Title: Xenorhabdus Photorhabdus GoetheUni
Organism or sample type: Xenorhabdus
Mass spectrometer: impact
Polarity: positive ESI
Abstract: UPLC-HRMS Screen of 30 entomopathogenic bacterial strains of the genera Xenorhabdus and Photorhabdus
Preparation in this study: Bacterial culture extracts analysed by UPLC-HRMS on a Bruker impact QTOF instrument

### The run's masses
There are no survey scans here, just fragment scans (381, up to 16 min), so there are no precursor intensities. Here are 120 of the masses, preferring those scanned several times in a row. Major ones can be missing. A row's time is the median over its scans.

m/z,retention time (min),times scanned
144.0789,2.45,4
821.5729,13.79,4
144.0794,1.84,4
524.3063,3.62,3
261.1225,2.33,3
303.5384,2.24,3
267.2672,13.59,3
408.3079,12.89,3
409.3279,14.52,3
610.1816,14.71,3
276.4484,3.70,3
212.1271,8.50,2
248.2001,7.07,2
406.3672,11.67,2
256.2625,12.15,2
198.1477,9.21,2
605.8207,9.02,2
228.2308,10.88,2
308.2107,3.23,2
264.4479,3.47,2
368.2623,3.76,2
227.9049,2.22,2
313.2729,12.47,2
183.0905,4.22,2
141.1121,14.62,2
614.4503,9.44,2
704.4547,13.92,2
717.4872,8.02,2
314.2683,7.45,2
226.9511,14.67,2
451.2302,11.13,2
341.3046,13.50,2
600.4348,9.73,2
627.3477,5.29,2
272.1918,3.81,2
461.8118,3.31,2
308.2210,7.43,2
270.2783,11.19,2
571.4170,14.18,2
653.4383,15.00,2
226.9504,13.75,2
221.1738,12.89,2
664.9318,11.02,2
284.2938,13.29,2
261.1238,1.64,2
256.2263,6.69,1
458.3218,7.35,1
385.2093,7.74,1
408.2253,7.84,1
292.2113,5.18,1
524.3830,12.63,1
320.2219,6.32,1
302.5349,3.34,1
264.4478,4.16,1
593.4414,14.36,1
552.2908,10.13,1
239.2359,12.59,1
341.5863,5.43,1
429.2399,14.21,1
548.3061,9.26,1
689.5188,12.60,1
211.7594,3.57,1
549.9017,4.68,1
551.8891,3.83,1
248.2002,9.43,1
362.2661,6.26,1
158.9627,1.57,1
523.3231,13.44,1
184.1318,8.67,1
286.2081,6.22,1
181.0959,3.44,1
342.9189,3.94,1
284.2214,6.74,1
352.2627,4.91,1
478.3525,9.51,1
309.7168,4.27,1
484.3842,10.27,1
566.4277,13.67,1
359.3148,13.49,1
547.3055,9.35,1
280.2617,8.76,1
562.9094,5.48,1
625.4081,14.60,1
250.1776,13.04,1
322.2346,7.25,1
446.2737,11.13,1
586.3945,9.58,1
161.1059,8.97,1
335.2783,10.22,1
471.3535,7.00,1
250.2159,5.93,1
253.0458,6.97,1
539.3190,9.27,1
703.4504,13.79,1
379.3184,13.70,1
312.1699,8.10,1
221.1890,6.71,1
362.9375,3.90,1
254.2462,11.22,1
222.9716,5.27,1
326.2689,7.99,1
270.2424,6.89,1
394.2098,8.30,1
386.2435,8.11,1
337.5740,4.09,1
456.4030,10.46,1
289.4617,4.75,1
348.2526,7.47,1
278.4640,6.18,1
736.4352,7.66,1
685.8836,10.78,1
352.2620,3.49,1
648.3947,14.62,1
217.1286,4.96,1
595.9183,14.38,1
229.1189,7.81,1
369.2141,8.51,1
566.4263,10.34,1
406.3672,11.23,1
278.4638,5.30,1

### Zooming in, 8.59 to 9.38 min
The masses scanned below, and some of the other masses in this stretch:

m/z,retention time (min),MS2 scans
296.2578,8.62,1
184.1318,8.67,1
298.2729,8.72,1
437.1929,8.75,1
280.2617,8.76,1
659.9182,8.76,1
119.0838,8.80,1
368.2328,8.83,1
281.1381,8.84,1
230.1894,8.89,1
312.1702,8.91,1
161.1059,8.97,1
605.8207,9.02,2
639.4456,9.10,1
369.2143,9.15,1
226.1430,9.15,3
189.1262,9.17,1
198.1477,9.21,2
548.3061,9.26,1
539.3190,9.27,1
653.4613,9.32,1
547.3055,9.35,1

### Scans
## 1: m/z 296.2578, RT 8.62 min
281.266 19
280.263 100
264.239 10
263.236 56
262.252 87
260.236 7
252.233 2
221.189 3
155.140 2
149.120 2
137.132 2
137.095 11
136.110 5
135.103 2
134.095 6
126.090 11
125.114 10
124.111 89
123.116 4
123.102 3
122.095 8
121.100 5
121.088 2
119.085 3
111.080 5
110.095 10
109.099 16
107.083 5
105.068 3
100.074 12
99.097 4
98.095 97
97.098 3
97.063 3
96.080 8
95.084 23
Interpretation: C18H34NO2+; most likely C18H33NO2 as [M+H]+. No structure assigned.

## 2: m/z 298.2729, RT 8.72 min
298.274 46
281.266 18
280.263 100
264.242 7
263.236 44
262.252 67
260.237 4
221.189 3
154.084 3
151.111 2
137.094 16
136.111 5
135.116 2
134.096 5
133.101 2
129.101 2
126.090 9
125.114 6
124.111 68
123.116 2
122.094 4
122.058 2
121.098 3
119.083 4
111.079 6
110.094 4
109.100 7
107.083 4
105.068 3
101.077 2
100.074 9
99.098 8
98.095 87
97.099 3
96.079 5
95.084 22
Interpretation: C18H36NO2+; most likely C18H35NO2 as [M+H]+. No structure assigned.
Peak assignments:
  95.084 C7H11+
  96.079 C6H10N+
  98.095 C6H12N+
  100.074 C5H10NO+
  107.083 C8H11+
  109.100 C8H13+
  110.094 C7H12N+
  111.079 C7H11O+
  124.111 C8H14N+
  126.090 C7H12NO+
  134.096 C9H12N+
  136.111 C9H14N+
  137.094 C9H13O+
  262.252 C18H32N+
  263.236 C18H31O+
  280.263 C18H34NO+
  298.274 C18H36NO2+ (precursor)
Candidates for C18H35NO2 [M+H]+, with the chance of each:
  0.07 Streptoaminal-9n, CCCCCCCCCC1CC(O)CC2(CCCCN2)O1
  0.05 Streptoaminal-9i, CC(C)CCCCCCC1CC(O)CC2(CCCCN2)O1
  0.88 something else

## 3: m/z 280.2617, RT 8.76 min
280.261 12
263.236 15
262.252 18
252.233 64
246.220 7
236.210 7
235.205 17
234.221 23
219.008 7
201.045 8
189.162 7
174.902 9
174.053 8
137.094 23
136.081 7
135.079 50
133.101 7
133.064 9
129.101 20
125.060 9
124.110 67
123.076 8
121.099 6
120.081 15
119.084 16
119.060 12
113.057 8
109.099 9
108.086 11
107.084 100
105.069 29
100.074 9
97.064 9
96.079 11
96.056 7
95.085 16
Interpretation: Elutes with scan 2, and together they fit one molecule, C18H35NO2, as [M+H]+ there and [M+H-H2O]+ here. That would make the ion C18H34NO+.
Peak assignments:
  95.085 C7H11+
  96.079 C6H10N+
  97.064 C6H9O+
  100.074 C5H10NO+
  105.069 C8H9+
  107.084 C8H11+
  109.099 C8H13+
  119.084 C9H11+
  120.081 C8H10N+
  121.099 C9H13+
  124.110 C8H14N+
  133.101 C10H13+
  135.079 C9H11O+
  137.094 C9H13O+
  234.221 C16H28N+
  235.205 C16H27O+
  246.220 C17H28N+
  252.233 C16H30NO+
  262.252 C18H32N+
  263.236 C18H31O+
  280.261 C18H34NO+ (precursor)

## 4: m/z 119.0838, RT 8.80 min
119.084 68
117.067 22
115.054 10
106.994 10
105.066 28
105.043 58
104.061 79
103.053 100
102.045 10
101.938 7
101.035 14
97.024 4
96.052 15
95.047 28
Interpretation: Tentative composition C9H11+.
Peak assignments:
  103.053 C8H7+
  119.084 C9H11+ (precursor)

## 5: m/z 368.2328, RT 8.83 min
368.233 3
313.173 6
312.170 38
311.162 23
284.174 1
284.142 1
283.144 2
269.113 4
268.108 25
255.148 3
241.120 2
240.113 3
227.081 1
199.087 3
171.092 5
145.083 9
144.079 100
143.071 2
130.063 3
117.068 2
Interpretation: Candidate ion formulas, none certain: C22H30N3O2+ 0.42. Precursor loses C4H8 to 312.170.

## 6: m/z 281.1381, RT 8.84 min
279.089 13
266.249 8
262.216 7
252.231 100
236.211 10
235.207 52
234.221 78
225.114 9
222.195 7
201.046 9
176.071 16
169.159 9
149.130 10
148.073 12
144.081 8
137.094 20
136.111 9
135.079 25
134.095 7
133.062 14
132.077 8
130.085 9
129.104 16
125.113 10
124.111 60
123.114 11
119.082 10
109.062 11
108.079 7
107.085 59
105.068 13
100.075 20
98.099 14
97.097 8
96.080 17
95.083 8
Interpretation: Ion formula C15H21O5+; adduct and structure open. This scan alone may not settle the call. Much of the strong signal is not assigned to this ion.

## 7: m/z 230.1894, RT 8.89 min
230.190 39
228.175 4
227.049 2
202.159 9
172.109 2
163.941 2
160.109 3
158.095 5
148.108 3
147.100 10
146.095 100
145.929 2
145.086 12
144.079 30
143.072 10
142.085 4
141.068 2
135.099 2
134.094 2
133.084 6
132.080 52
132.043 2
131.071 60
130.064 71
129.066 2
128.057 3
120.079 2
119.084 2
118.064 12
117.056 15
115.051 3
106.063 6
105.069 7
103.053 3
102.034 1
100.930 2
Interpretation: Ion formula C16H24N+; adduct and structure open.
Peak assignments:
  105.069 C8H9+
  106.063 C7H8N+
  118.064 C8H8N+
  130.064 C9H8N+
  132.080 C9H10N+
  144.079 C10H10N+
  146.095 C10H12N+
  158.095 C11H12N+
  202.159 C14H20N+
  230.190 C16H24N+ (precursor)

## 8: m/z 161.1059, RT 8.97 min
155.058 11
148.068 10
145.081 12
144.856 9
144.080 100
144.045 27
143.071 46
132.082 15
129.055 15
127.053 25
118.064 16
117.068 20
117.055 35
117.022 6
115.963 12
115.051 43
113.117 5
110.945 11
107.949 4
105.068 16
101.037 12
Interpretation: C10H13N2+; most likely C10H12N2 as [M+H]+. No structure assigned. Likely class: Indoles and derivatives. This scan alone may not settle the call.
Peak assignments:
  101.037 C8H5+
  105.068 C8H9+
  117.068 C9H9+
  118.064 C8H8N+
  144.080 C10H10N+
Candidates for C10H12N2 [M+H]+, with the chance of each:
  0.19 Tryptamine, NCCc1c[nH]c2ccccc12
  0.06 Anatabine, C1=CCC(c2cccnc2)NC1
  0.04 (4-methyl-1H-indol-7-yl)methanamine, Cc1ccc(CN)c2[nH]ccc12
  0.71 something else

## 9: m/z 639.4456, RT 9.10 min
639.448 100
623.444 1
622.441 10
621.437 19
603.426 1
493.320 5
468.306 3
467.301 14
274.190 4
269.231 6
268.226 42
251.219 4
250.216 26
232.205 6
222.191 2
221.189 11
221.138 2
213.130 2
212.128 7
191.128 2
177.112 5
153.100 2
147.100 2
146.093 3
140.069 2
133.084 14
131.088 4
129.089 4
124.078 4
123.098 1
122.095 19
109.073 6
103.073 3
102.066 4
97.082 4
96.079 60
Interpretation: Candidate ion formulas, none certain: C37H59N4O5+ 0.14.

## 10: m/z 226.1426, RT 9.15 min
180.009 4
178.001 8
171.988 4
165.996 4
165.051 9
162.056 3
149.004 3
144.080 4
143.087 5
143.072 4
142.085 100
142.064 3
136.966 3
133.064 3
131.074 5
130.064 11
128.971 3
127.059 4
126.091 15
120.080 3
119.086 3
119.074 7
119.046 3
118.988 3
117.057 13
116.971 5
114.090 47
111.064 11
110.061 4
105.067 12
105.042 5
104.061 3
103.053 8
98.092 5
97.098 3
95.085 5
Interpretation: Tentative composition C12H20NO3+.
Peak assignments:
  95.085 C7H11+
  103.053 C8H7+
  105.067 C8H9+
  114.090 C6H12NO+
  126.091 C7H12NO+
  130.064 C9H8N+
  142.085 C7H12NO2+
  144.080 C10H10N+

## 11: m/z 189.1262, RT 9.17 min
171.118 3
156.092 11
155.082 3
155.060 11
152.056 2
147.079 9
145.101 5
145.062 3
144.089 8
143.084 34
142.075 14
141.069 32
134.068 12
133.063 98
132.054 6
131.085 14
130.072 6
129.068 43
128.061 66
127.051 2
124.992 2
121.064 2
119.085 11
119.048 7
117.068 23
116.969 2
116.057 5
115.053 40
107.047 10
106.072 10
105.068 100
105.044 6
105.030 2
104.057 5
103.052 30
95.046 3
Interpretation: Ion formula C13H17O+; adduct and structure open.
Peak assignments:
  103.052 C8H7+
  105.068 C8H9+
  107.047 C7H7O+
  115.053 C9H7+
  117.068 C9H9+
  119.048 C8H7O+
  119.085 C9H11+
  129.068 C10H9+
  131.085 C10H11+
  133.063 C9H9O+
  141.069 C11H9+
  143.084 C11H11+
  145.101 C11H13+
  147.079 C10H11O+

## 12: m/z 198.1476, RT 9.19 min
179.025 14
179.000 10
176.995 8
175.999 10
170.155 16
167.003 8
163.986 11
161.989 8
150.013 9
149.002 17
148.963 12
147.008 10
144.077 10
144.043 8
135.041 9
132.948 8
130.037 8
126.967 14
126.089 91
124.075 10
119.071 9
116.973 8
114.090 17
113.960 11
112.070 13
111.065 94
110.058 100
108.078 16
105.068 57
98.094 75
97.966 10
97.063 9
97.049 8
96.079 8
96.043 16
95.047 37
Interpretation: Tentative composition C11H20NO2+.
Peak assignments:
  95.047 C6H7O+
  96.043 C5H6NO+
  96.079 C6H10N+
  97.063 C6H9O+
  98.094 C6H12N+
  105.068 C8H9+
  108.078 C7H10N+
  110.058 C6H8NO+
  114.090 C6H12NO+
  124.075 C7H10NO+
  126.089 C7H12NO+

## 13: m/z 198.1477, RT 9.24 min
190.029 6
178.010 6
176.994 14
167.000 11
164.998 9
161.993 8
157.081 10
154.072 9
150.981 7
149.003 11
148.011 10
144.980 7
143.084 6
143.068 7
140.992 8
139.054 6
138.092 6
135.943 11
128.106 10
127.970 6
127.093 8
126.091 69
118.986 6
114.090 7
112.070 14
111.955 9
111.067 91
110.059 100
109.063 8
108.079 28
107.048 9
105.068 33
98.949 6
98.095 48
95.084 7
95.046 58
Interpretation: Tentative composition C11H20NO2+.
Peak assignments:
  95.046 C6H7O+
  95.084 C7H11+
  98.095 C6H12N+
  105.068 C8H9+
  107.048 C7H7O+
  108.079 C7H10N+
  109.063 C7H9O+
  110.059 C6H8NO+
  114.090 C6H12NO+
  126.091 C7H12NO+
  128.106 C7H14NO+

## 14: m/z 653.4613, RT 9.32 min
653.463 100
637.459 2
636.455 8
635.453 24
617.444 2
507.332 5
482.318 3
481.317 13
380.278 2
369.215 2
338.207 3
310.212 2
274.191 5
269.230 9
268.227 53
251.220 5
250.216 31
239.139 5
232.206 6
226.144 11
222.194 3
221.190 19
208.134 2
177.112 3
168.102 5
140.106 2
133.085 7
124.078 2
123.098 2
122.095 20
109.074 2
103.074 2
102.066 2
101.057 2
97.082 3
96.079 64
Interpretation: Candidate ion formulas, none certain: C36H66N2O6P+ 0.16. Precursor loses H2O to 635.453.

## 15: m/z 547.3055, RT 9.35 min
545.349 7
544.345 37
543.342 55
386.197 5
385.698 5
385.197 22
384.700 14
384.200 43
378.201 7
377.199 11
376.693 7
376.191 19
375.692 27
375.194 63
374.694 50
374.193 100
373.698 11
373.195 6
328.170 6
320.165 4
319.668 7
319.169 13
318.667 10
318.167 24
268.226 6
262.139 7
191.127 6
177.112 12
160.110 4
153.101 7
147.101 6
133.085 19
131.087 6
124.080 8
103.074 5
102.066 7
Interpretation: Tentative composition C23H43N6O9+. The call may need more than this one scan.
Peak assignments:
  102.066 C3H8N3O+
  103.074 C5H11O2+
  133.085 C6H13O3+
  147.101 C7H15O3+
  153.101 C8H13N2O+
  160.110 C11H14N+
  268.226 C16H30NO2+
  320.165 C14H26NO7+
  376.191 C17H30NO8+

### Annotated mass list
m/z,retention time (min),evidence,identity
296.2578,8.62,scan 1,probably C18H33NO2 [M+H]+
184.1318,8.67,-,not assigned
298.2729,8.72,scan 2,probably C18H35NO2 [M+H]+
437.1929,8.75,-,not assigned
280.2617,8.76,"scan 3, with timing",probably [M+H-H2O]+ of the molecule that gives 298.2729 (C18H35NO2)
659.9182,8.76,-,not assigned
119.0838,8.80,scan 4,tentatively C9H11+
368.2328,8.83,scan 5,not assigned
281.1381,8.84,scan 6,probably C15H21O5+ (the spectrum may be mixed)
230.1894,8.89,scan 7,C16H24N+
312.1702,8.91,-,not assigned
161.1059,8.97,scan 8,probably C10H12N2 [M+H]+
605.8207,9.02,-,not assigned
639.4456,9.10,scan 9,not assigned
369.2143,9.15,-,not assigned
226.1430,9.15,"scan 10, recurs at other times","tentatively C12H20NO3+ (perhaps background, or a peak's tail)"
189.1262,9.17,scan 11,C13H17O+
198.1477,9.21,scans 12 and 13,tentatively C11H20NO2+
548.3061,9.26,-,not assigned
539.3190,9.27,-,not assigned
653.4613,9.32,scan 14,not assigned
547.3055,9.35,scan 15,tentatively C23H43N6O9+

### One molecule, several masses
- At 8.72 min, 2 masses probably come from one molecule, C18H35NO2: 298.2729 [M+H]+ and 280.2617 [M+H-H2O]+.